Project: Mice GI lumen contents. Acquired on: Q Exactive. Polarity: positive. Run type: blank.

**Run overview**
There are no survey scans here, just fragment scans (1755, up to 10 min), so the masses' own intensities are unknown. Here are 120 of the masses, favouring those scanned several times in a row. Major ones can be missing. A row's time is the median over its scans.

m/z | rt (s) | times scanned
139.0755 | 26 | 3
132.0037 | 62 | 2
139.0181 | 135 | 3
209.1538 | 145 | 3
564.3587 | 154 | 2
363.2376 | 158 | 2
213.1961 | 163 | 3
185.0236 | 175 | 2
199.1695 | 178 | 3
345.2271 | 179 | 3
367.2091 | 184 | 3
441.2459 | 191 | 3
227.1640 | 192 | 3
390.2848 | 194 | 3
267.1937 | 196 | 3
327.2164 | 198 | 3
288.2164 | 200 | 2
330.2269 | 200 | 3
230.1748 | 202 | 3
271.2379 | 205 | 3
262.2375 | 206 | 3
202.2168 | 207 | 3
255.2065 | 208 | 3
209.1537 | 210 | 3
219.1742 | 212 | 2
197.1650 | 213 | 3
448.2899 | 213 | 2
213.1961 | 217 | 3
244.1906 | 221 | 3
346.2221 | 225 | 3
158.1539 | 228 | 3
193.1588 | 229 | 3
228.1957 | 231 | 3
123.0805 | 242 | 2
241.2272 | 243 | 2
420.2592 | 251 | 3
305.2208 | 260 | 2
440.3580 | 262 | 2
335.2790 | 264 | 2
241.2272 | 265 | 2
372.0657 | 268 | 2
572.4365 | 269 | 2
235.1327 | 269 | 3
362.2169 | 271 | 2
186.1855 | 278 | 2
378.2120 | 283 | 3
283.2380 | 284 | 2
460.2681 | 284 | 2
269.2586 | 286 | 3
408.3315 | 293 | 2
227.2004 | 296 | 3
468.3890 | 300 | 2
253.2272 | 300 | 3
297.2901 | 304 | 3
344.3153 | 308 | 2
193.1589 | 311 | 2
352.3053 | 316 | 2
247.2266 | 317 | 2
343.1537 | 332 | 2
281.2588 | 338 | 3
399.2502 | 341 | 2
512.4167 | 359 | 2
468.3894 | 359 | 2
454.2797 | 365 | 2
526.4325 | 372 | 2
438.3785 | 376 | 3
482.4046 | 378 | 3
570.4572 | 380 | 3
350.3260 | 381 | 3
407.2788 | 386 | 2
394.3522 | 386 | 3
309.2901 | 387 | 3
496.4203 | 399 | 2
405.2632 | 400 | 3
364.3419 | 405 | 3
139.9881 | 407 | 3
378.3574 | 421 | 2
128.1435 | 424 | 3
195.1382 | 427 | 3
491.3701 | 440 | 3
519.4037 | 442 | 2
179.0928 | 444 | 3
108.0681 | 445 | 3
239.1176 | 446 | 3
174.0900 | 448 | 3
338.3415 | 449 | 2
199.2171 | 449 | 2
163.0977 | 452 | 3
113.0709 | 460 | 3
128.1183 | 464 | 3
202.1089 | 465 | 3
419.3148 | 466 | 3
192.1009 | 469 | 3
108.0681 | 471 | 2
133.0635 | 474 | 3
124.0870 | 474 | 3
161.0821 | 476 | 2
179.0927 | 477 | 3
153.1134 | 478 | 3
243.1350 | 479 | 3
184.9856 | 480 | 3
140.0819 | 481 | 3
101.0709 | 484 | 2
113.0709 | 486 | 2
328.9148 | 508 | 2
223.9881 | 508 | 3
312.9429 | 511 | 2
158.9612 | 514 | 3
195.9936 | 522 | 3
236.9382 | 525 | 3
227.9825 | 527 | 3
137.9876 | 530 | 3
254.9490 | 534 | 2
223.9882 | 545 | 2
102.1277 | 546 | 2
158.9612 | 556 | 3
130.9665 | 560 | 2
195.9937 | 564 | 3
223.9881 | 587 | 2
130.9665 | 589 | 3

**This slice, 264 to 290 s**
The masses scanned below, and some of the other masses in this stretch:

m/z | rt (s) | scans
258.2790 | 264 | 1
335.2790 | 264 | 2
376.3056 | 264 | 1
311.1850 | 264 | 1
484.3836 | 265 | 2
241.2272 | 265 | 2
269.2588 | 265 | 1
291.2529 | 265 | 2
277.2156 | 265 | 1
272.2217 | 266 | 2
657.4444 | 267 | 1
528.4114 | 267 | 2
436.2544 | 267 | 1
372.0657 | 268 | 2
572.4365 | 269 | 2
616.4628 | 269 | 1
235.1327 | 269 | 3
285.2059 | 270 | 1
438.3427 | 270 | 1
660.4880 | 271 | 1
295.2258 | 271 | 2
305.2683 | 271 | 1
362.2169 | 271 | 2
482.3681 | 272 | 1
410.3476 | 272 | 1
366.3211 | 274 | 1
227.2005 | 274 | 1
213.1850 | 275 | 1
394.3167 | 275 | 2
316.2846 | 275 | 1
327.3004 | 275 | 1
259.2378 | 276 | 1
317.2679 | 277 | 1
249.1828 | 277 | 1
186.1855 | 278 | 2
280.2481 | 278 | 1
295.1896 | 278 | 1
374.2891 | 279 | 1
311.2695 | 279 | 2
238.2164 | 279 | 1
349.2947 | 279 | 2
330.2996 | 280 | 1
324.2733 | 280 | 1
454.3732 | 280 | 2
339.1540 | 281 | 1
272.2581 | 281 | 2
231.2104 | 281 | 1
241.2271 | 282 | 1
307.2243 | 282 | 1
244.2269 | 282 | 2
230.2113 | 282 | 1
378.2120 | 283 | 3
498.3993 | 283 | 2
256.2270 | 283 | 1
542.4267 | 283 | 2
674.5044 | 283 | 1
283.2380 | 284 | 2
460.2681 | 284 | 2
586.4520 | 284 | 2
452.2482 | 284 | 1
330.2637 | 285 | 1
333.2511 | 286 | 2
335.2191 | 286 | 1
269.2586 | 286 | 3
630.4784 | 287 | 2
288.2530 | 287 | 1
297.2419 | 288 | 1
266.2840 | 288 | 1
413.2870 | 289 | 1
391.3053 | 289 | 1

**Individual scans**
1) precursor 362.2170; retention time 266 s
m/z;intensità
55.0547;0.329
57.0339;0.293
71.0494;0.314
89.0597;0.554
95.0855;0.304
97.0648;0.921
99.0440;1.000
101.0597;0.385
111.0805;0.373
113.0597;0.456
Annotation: Ion formula C17H32NO7+; adduct and structure open.
Assigned peaks: 113.0597 C6H9O2+ | 111.0805 C7H11O+ | 101.0597 C5H9O2+ | 99.0440 C5H7O2+ | 97.0648 C6H9O+ | 95.0855 C7H11+ | 89.0597 C4H9O2+ | 71.0494 C4H7O+ | 57.0339 C3H5O+ | 55.0547 C4H7+

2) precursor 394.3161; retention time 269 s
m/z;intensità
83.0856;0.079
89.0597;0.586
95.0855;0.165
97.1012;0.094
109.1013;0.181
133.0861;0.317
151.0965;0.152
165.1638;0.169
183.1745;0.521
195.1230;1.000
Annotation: Ion C20H44NO6+, likely [M+NH4]+ of C20H40O6; structure open.
Assigned peaks: 195.1230 C8H19O5+ loss of C12H25NO | 183.1745 C12H23O+ | 165.1638 C12H21+ | 151.0965 C6H15O4+ | 133.0861 C6H13O3+ | 109.1013 C8H13+ | 97.1012 C7H13+ | 95.0855 C7H11+ | 89.0597 C4H9O2+ | 83.0856 C6H11+

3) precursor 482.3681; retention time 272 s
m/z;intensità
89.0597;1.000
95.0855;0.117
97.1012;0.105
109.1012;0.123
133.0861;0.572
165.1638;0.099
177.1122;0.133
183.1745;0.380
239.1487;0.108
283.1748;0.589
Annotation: Ion C24H52NO8+, likely [M+NH4]+ of C24H48O8; structure open.
Assigned peaks: 283.1748 C12H27O7+ loss of C12H25NO | 239.1487 C10H23O6+ | 183.1745 C12H23O+ | 177.1122 C8H17O4+ | 165.1638 C12H21+ | 133.0861 C6H13O3+ | 109.1012 C8H13+ | 97.1012 C7H13+ | 95.0855 C7H11+ | 89.0597 C4H9O2+

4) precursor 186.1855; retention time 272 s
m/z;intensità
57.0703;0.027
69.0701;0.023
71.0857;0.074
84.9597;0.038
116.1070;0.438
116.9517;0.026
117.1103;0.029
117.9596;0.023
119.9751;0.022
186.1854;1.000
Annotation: Ion C11H24NO+, likely [M+H]+ of C11H23NO; structure open.
Candidates for C11H23NO [M+H]+, with the chance of each: 4-methyl-N-(2-methylbutyl)pentanamide, CCC(C)CNC(=O)CCC(C)C 0.18 | CCC(C)CNC(=O)C(C)C(C)C (in silico) 0.13 | N-[(2S)-2-methylbutyl]hexanamide, CCCCCC(=O)NCC(C)CC 0.11 | N-pentylhexanamide, CCCCCNC(=O)CCCCC 0.05 | 3-methyl-N-(2-methylbutyl)pentanamide, CCC(C)CNC(=O)CC(C)CC 0.03 | none of these 0.50
Assigned peaks: 186.1854 C11H24NO+ (precursor) | 116.1070 C6H14NO+ loss of C5H10 | 71.0857 C5H11+ loss of C6H13NO | 69.0701 C5H9+ loss of C6H15NO | 57.0703 C4H9+ loss of C7H15NO

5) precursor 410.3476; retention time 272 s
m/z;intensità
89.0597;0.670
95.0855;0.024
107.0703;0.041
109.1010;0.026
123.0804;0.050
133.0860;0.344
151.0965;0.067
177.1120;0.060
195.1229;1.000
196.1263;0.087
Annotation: Ion C21H48NO6+, likely [M+NH4]+ of C21H44O6; structure open.
Assigned peaks: 195.1229 C8H19O5+ | 151.0965 C6H15O4+ | 123.0804 C8H11O+ | 107.0703 C4H11O3+

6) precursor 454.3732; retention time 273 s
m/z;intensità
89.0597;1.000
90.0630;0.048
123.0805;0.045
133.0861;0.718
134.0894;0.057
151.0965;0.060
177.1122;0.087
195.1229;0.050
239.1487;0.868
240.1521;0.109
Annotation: Tentatively CCCCCCCCCCCOCCOCCOCCOCCOCCOCCO or a related isomer (C23H48O7, [M+NH4]+).
Assigned peaks: 239.1487 C10H23O6+ | 195.1229 C8H19O5+ | 177.1122 C8H17O4+ | 151.0965 C6H15O4+ | 133.0861 C6H13O3+ | 123.0805 C8H11O+ | 89.0597 C4H9O2+

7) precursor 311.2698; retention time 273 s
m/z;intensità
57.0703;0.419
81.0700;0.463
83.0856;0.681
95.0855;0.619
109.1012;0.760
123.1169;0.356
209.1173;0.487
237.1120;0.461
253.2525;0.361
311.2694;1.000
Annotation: Best ion formula, uncertain: C18H35N2O2+. This scan alone may not settle the call.
Assigned peaks: 311.2694 C18H35N2O2+ (precursor) | 253.2525 C17H33O+ loss of CH2N2O | 109.1012 C8H13+ | 95.0855 C7H11+ | 83.0856 C6H11+ | 81.0700 C6H9+ | 57.0703 C4H9+

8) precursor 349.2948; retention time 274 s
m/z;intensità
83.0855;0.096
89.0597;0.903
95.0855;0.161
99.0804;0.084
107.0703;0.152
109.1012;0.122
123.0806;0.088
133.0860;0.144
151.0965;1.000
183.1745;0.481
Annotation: Tentatively 2-[2-[2-(2-undecoxyethoxy)ethoxy]ethoxy]ethanol, CCCCCCCCCCCOCCOCCOCCOCCO or a related isomer (C19H40O5, [M+H]+).
Assigned peaks: 183.1745 C12H23O+ | 151.0965 C6H15O4+ loss of C13H26O | 123.0806 C8H11O+ | 109.1012 C8H13+ | 107.0703 C4H11O3+ | 99.0804 C6H11O+ | 95.0855 C7H11+ | 83.0855 C6H11+

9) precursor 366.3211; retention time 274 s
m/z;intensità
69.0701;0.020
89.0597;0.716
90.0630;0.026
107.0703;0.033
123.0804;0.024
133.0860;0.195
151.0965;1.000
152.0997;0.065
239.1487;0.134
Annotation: Ion formula C19H44NO5+; adduct and structure open. Another ion of the same compound would help confirm this.
Assigned peaks: 151.0965 C6H15O4+

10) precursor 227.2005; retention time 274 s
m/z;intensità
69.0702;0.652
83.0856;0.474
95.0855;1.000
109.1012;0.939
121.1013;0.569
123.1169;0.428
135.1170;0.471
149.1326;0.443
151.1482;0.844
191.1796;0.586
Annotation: Ion formula C14H27O2+; adduct and structure open.
Assigned peaks: 191.1796 C14H23+ loss of 2 H2O | 151.1482 C11H19+ loss of C3H8O2 | 149.1326 C11H17+ | 109.1012 C8H13+ loss of C6H14O2 | 95.0855 C7H11+ loss of C7H16O2 | 83.0856 C6H11+ loss of C8H16O2 | 69.0702 C5H9+ loss of C9H18O2

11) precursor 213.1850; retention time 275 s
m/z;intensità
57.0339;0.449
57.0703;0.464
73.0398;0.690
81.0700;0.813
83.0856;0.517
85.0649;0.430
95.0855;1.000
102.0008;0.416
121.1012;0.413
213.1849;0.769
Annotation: Ion C13H25O2+, likely [M+H]+ of C13H24O2; structure open.
Assigned peaks: 213.1849 C13H25O2+ (precursor) | 95.0855 C7H11+ loss of C6H14O2 | 85.0649 C5H9O+ loss of C8H16O | 83.0856 C6H11+ loss of C7H14O2 | 81.0700 C6H9+ loss of C7H16O2 | 57.0703 C4H9+ loss of C9H16O2 | 57.0339 C3H5O+ loss of C10H20O

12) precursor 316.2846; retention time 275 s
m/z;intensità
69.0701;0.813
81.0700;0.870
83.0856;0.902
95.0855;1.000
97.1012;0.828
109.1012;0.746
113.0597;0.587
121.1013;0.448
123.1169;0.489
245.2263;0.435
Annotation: Ion formula C18H38NO3+; adduct and structure open.
Candidates for C18H34O3 [M+NH4]+, with the chance of each: FA 18:1+1O, CCCCCCCCC1OC1CCCCCCCC(=O)O 0.24 | none of these 0.76
Assigned peaks: 245.2263 C18H29+ | 113.0597 C6H9O2+ | 109.1012 C8H13+ | 97.1012 C7H13+ | 95.0855 C7H11+ | 83.0856 C6H11+ | 81.0700 C6H9+ | 69.0701 C5H9+

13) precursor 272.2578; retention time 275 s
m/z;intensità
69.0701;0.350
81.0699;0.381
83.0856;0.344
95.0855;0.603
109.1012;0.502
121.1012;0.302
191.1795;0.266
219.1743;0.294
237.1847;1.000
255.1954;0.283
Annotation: Ion formula C16H34NO2+; adduct and structure open.
Assigned peaks: 191.1795 C14H23+ | 109.1012 C8H13+ | 95.0855 C7H11+ | 83.0856 C6H11+ loss of C10H23NO2 | 81.0699 C6H9+ | 69.0701 C5H9+

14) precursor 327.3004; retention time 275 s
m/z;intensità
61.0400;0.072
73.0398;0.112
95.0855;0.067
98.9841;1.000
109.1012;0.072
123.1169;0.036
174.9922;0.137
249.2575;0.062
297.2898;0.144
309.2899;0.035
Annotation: Best ion formula, uncertain: C19H39N2O2+. Much of the strong signal is not assigned to this ion.

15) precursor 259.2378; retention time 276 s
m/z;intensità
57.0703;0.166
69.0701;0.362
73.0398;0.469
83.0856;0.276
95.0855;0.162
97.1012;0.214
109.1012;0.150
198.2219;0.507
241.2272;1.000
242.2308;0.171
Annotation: Ion C14H31N2O2+, likely [M+H]+ of C14H30N2O2; structure open.
Assigned peaks: 241.2272 C14H29N2O+ loss of H2O | 198.2219 C13H28N+ loss of CH3NO2 | 109.1012 C8H13+ | 97.1012 C7H13+ loss of C7H18N2O2 | 95.0855 C7H11+ | 83.0856 C6H11+ loss of C8H20N2O2 | 73.0398 C2H5N2O+ loss of C12H26O | 69.0701 C5H9+ loss of C9H22N2O2 | 57.0703 C4H9+

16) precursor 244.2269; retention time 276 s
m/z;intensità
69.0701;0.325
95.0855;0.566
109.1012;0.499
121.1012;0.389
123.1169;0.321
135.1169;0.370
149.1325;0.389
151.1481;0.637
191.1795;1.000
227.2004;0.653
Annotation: Ion formula C14H30NO2+; adduct and structure open.
Assigned peaks: 227.2004 C14H27O2+ loss of NH3 | 191.1795 C14H23+ loss of 2 H2O + NH3 | 151.1481 C11H19+ | 149.1325 C11H17+ | 109.1012 C8H13+ | 95.0855 C7H11+ | 69.0701 C5H9+ loss of C9H21NO2

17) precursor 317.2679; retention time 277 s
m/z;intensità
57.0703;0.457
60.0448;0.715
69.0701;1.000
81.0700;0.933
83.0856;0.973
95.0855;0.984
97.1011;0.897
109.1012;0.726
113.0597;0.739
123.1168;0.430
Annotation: Likely 9,10-Dihydroxystearic acid, CCCCCCCCC(O)C(O)CCCCCCCC(=O)O or a close isomer (C18H36O4, [M+H]+). Class: Fatty Acyls.
Assigned peaks: 113.0597 C6H9O2+ | 109.1012 C8H13+ | 97.1011 C7H13+ | 95.0855 C7H11+ | 83.0856 C6H11+ | 81.0700 C6H9+ | 69.0701 C5H9+ | 57.0703 C4H9+

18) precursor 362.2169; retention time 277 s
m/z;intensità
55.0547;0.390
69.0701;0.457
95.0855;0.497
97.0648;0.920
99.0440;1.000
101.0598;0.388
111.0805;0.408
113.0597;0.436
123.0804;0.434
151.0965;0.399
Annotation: Ion C17H32NO7+, likely [M+NH4]+ of C17H28O7; structure open. This scan alone may not settle the call.
Candidates for C17H28O7 [M+NH4]+, with the chance of each: Monic acid A, CC(=CC(=O)O)CC1OCC(CC2OC2C(C)C(C)O)C(O)C1O 0.05 | C=CCOCC(COCC1CO1)(COCC1CO1)COCC1CO1 0.04 | 2-ethyl-3-methyl-4,5,6-tris(prop-1-en-2-ylperoxy)oxane, C=C(C)OOC1OC(CC)C(C)C(OOC(=C)C)C1OOC(=C)C 0.03 | none of these 0.88
Assigned peaks: 151.0965 C6H15O4+ | 123.0804 C8H11O+ | 113.0597 C6H9O2+ | 111.0805 C7H11O+ | 101.0598 C5H9O2+ | 99.0440 C5H7O2+ | 97.0648 C6H9O+ | 95.0855 C7H11+ | 69.0701 C5H9+ | 55.0547 C4H7+

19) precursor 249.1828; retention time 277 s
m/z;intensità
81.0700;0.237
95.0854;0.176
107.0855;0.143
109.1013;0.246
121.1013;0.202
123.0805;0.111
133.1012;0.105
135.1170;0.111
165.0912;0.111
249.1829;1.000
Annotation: Best ion formula, uncertain: C14H26NaO2+. Another ion of the same compound would help confirm this.
Assigned peaks: 249.1829 C14H26NaO2+ (precursor) | 135.1170 C10H15+ | 133.1012 C10H13+ | 123.0805 C8H11O+ | 109.1013 C8H13+ loss of C6H13NaO2 | 107.0855 C8H11+ | 95.0854 C7H11+ loss of C7H15NaO2 | 81.0700 C6H9+ loss of C8H17NaO2

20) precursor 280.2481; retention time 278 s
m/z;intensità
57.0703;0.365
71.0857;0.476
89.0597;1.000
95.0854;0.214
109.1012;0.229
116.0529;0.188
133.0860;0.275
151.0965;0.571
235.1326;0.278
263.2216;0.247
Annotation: [M+NH4]+ of C14H30O4; best candidate, uncertain: 2-[2-(2-octoxyethoxy)ethoxy]ethanol, CCCCCCCCOCCOCCOCCO. Class: Organooxygen compounds.
Candidates for C14H30O4 [M+NH4]+, with the chance of each: 2-[2-(2-octoxyethoxy)ethoxy]ethanol, CCCCCCCCOCCOCCOCCO 0.55 | 2-[2-[2-(2-ethylhexoxy)ethoxy]ethoxy]ethanol, CCCCC(CC)COCCOCCOCCO 0.04 | none of these 0.41
Assigned peaks: 263.2216 C14H31O4+ loss of NH3 | 151.0965 C6H15O4+ loss of C8H19N | 109.1012 C8H13+ | 95.0854 C7H11+ | 71.0857 C5H11+ | 57.0703 C4H9+

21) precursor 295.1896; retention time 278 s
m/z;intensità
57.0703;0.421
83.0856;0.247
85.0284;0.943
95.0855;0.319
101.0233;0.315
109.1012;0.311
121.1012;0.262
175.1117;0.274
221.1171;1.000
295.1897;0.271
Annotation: Ion C17H27O4+, likely [M+H]+ of C17H26O4; structure open.
Assigned peaks: 295.1897 C17H27O4+ (precursor) | 221.1171 C13H17O3+ loss of C4H10O | 175.1117 C12H15O+ loss of C5H12O3 | 109.1012 C8H13+ loss of C9H14O4 | 101.0233 C4H5O3+ loss of C13H22O | 95.0855 C7H11+ | 85.0284 C4H5O2+ | 83.0856 C6H11+ | 57.0703 C4H9+

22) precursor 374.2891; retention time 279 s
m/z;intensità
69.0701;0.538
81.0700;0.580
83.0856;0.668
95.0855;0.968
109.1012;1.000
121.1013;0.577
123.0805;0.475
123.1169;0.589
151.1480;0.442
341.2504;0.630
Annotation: Ion formula C20H40NO5+; adduct and structure open.
Assigned peaks: 151.1480 C11H19+ | 123.0805 C8H11O+ | 109.1012 C8H13+ | 95.0855 C7H11+ | 83.0856 C6H11+ | 81.0700 C6H9+ | 69.0701 C5H9+

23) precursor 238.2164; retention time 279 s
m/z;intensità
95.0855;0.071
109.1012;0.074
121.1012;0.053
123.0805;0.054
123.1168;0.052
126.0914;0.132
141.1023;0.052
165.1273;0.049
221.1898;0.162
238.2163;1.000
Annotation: Ion formula C15H28NO+; adduct and structure open.
Assigned peaks: 238.2163 C15H28NO+ (precursor) | 221.1898 C15H25O+ loss of NH3 | 165.1273 C11H17O+ loss of C4H11N | 126.0914 C7H12NO+ loss of C8H16 | 123.0805 C8H11O+ loss of C7H17N | 109.1012 C8H13+ loss of C7H15NO | 95.0855 C7H11+ loss of C8H17NO

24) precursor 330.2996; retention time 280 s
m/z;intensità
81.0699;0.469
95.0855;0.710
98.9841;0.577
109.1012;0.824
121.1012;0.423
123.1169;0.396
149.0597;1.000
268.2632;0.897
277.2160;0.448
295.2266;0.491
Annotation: Ranked ion formulas (unconfirmed): C19H40NO3+, score 0.54. If C19H40NO3+: assigned product ions: 268.2632 C17H34NO+, 109.1012 C8H13+, 95.0855 C7H11+, 81.0699 C6H9+. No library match.

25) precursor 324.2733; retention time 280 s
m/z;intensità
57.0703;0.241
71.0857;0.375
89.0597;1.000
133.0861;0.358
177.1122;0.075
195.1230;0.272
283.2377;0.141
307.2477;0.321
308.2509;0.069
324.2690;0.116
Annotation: [M+NH4]+ of C16H34O5; best candidate, uncertain: CCCCCCCCOCCOCCOCCOCCO. Class: Organooxygen compounds.
Candidates for C16H34O5 [M+NH4]+, with the chance of each: CCCCCCCCOCCOCCOCCOCCO 0.63 | none of these 0.37
Assigned peaks: 307.2477 C16H35O5+ loss of NH3 | 195.1230 C8H19O5+ loss of C8H19N | 177.1122 C8H17O4+ | 133.0861 C6H13O3+ | 89.0597 C4H9O2+ | 71.0857 C5H11+ | 57.0703 C4H9+

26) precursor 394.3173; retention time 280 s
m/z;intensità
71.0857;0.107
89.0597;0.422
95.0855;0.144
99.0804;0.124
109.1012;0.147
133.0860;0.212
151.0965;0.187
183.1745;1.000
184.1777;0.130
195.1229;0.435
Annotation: Ion C20H44NO6+, likely [M+NH4]+ of C20H40O6; structure open.
Assigned peaks: 195.1229 C8H19O5+ loss of C12H25NO | 183.1745 C12H23O+ | 151.0965 C6H15O4+ | 133.0860 C6H13O3+ | 109.1012 C8H13+ | 99.0804 C6H11O+ | 95.0855 C7H11+ | 89.0597 C4H9O2+ | 71.0857 C5H11+

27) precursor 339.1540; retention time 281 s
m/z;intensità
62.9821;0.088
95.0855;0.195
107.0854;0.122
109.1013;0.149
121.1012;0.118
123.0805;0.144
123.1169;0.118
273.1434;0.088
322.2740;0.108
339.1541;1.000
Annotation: Appears at about the same time as scan 21, and together they fit one molecule, C17H26O4, as [M+H]+ there and [M+2Na-H]+ here. Going by this scan only: Low-mass fragments fit 123.0805 C8H11O+, 109.1013 C8H13+, 107.0854 C8H11+, 95.0855 C7H11+. No formula scored well. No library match.

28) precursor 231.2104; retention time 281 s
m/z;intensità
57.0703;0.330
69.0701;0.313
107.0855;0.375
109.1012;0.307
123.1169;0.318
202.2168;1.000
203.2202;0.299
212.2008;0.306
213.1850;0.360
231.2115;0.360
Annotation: Best ion formula, uncertain: C17H27+.
Assigned peaks: 231.2115 C17H27+ (precursor) | 109.1012 C8H13+ loss of C9H14 | 107.0855 C8H11+ loss of C9H16 | 69.0701 C5H9+ loss of C12H18 | 57.0703 C4H9+ loss of C13H18

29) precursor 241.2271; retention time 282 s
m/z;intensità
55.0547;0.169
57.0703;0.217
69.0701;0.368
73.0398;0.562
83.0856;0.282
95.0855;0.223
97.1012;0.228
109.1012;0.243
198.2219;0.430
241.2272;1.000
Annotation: Ion C14H29N2O+, likely [M+H]+ of C14H28N2O; structure open.
Assigned peaks: 241.2272 C14H29N2O+ (precursor) | 198.2219 C13H28N+ loss of HNCO | 109.1012 C8H13+ loss of C6H16N2O | 97.1012 C7H13+ loss of C7H16N2O | 95.0855 C7H11+ loss of C7H18N2O | 83.0856 C6H11+ loss of C8H18N2O | 73.0398 C2H5N2O+ loss of C12H24 | 69.0701 C5H9+ loss of C9H20N2O | 57.0703 C4H9+ loss of C10H20N2O | 55.0547 C4H7+ loss of C10H22N2O

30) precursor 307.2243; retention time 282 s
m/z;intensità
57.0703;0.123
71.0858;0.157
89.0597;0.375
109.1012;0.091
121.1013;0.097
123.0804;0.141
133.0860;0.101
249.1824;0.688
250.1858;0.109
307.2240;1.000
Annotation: Best ion formula, uncertain: C17H32NaO3+. Another ion of the same compound would help confirm this.
Assigned peaks: 307.2240 C17H32NaO3+ (precursor) | 249.1824 C14H26NaO2+ loss of C3H6O | 123.0804 C8H11O+ | 109.1012 C8H13+ loss of C9H19NaO3 | 71.0858 C5H11+ | 57.0703 C4H9+

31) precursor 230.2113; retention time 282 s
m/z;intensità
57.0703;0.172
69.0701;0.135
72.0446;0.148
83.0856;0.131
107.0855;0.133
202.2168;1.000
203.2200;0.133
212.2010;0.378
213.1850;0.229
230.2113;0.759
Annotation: Ion C13H28NO2+, likely [M+H]+ of C13H27NO2; structure open.
Assigned peaks: 230.2113 C13H28NO2+ (precursor) | 213.1850 C13H25O2+ loss of NH3 | 212.2010 C13H26NO+ loss of H2O | 202.2168 C12H28NO+ loss of CO | 107.0855 C8H11+ | 83.0856 C6H11+ loss of C7H17NO2 | 72.0446 C3H6NO+ loss of C10H22O | 69.0701 C5H9+ loss of C8H19NO2 | 57.0703 C4H9+ loss of C9H19NO2

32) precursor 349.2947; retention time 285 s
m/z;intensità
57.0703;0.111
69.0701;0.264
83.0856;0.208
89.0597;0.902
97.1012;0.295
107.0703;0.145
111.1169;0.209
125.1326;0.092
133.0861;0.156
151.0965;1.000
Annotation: Tentatively 2-[2-[2-(2-undecoxyethoxy)ethoxy]ethoxy]ethanol, CCCCCCCCCCCOCCOCCOCCOCCO or a related isomer (C19H40O5, [M+H]+).
Assigned peaks: 151.0965 C6H15O4+ loss of C13H26O | 125.1326 C9H17+ | 111.1169 C8H15+ | 107.0703 C4H11O3+ | 97.1012 C7H13+ | 83.0856 C6H11+ | 69.0701 C5H9+ | 57.0703 C4H9+

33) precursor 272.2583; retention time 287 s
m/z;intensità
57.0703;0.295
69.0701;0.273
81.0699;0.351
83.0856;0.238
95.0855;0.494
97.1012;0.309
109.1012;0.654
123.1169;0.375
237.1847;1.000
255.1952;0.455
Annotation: Ion C16H34NO2+, likely [M+NH4]+ of C16H30O2; structure open.
Assigned peaks: 109.1012 C8H13+ | 97.1012 C7H13+ loss of C9H21NO2 | 95.0855 C7H11+ | 83.0856 C6H11+ loss of C10H23NO2 | 81.0699 C6H9+ | 69.0701 C5H9+ | 57.0703 C4H9+

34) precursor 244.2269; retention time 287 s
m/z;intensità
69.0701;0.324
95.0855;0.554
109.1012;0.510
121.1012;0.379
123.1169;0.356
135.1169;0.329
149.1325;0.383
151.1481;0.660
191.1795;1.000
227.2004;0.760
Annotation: Ion formula C14H30NO2+; adduct and structure open.
Assigned peaks: 227.2004 C14H27O2+ loss of NH3 | 191.1795 C14H23+ loss of 2 H2O + NH3 | 151.1481 C11H19+ | 149.1325 C11H17+ | 109.1012 C8H13+ | 95.0855 C7H11+ | 69.0701 C5H9+ loss of C9H21NO2

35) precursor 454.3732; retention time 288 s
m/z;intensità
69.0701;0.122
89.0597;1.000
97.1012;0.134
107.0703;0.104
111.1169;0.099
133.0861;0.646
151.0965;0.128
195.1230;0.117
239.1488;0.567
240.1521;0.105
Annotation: Tentatively CCCCCCCCCCCOCCOCCOCCOCCOCCOCCO or a related isomer (C23H48O7, [M+NH4]+).
Assigned peaks: 239.1488 C10H23O6+ | 195.1230 C8H19O5+ | 151.0965 C6H15O4+ | 133.0861 C6H13O3+ | 111.1169 C8H15+ | 107.0703 C4H11O3+ | 97.1012 C7H13+ | 89.0597 C4H9O2+ | 69.0701 C5H9+

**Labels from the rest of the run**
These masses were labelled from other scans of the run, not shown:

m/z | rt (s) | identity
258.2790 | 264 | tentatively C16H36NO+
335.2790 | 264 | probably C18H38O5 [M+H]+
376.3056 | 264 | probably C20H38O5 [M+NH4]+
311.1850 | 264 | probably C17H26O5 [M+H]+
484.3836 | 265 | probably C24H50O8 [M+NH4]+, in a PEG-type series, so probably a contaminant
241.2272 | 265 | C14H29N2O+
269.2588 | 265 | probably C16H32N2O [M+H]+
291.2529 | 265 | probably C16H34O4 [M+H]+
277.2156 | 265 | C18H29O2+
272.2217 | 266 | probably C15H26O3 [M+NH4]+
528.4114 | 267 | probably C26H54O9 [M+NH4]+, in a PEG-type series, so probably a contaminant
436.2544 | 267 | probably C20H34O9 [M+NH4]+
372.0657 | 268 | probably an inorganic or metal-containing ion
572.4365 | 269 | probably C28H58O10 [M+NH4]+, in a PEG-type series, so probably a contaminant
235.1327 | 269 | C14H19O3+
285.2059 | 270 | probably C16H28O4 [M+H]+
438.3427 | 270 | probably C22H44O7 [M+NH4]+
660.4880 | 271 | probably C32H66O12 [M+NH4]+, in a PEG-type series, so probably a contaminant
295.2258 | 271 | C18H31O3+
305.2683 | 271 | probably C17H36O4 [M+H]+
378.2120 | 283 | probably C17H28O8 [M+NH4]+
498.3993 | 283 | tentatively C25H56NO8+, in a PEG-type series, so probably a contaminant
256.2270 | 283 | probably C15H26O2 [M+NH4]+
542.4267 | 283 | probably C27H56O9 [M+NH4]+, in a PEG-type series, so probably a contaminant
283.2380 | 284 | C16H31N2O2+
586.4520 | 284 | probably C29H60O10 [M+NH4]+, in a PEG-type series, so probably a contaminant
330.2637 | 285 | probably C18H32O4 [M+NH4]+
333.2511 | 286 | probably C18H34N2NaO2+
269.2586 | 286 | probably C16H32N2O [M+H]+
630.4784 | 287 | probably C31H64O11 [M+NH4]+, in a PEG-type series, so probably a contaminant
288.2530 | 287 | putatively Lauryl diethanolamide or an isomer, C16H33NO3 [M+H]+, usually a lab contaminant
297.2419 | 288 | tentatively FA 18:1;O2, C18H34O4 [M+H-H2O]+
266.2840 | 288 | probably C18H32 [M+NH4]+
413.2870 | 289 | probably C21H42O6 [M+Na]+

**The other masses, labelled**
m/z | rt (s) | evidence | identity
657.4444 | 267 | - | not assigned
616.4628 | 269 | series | probably a PEG-type polymer or detergent, in a series with steps of C2H4O
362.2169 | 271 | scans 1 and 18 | probably C17H28O7 [M+NH4]+
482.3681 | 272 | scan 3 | probably C24H48O8 [M+NH4]+
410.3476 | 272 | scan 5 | probably C21H44O6 [M+NH4]+, in a PEG-type series, so probably a contaminant
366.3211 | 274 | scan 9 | probably C19H44NO5+, in a PEG-type series, so probably a contaminant
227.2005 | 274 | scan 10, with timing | probably [M+H-2H2O]+ of the molecule that gives 280.2481 (tentatively 2-[2-(2-octoxyethoxy)ethoxy]ethanol), usually a lab contaminant
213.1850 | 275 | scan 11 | probably C13H24O2 [M+H]+
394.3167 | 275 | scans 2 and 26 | probably C20H40O6 [M+NH4]+
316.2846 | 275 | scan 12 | C18H38NO3+
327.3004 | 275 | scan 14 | tentatively C19H39N2O2+ (the spectrum may be mixed)
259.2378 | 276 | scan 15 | probably C14H30N2O2 [M+H]+
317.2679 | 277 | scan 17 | likely 9,10-Dihydroxystearic acid or an isomer, C18H36O4 [M+H]+
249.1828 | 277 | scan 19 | tentatively C14H26NaO2+
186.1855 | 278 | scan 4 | probably C11H23NO [M+H]+
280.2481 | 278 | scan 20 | tentatively 2-[2-(2-octoxyethoxy)ethoxy]ethanol, C14H30O4 [M+NH4]+, usually a lab contaminant
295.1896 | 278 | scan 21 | probably C17H26O4 [M+H]+
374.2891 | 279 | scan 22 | C20H40NO5+
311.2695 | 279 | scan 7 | tentatively C18H35N2O2+
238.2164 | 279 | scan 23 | C15H28NO+
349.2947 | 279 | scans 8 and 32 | tentatively 2-[2-[2-(2-undecoxyethoxy)ethoxy]ethoxy]ethanol or an isomer, C19H40O5 [M+H]+, usually a lab contaminant
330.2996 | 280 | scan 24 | not assigned
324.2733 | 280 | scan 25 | tentatively CCCCCCCCOCCOCCOCCOCCO, C16H34O5 [M+NH4]+, usually a lab contaminant
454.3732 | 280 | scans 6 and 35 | tentatively CCCCCCCCCCCOCCOCCOCCOCCOCCOCCO or an isomer, C23H48O7 [M+NH4]+, usually a lab contaminant
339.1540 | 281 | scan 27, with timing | probably [M+2Na-H]+ of the molecule that gives 295.1896 (C17H26O4)
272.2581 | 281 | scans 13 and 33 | probably C16H30O2 [M+NH4]+
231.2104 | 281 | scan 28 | tentatively C17H27+
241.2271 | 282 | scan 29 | probably C14H28N2O [M+H]+
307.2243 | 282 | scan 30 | tentatively C17H32NaO3+
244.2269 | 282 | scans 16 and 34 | C14H30NO2+
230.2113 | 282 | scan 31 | probably C13H27NO2 [M+H]+
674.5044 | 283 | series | probably a PEG-type polymer or detergent, in a series with steps of C2H4O
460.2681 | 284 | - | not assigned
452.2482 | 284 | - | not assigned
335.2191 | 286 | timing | probably [M+Na]+ of the molecule that gives 330.2637 (C18H32O4)
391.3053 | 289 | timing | probably [M+H]+ of the molecule that gives 413.2870 (C21H42O6)

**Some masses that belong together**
- At 278 s, 2 masses probably come from one molecule, tentatively 2-[2-(2-octoxyethoxy)ethoxy]ethanol (C14H30O4), usually a lab contaminant: 280.2481 [M+NH4]+ and 227.2005 [M+H-2H2O]+.
- At 278 s, 2 masses probably come from one molecule, C17H26O4: 295.1896 [M+H]+ and 339.1540 [M+2Na-H]+.
- At 285 s, 2 masses probably come from one molecule, C18H32O4: 330.2637 [M+NH4]+ and 335.2191 [M+Na]+.
- At 289 s, 2 masses probably come from one molecule, C21H42O6: 413.2870 [M+Na]+ and 391.3053 [M+H]+.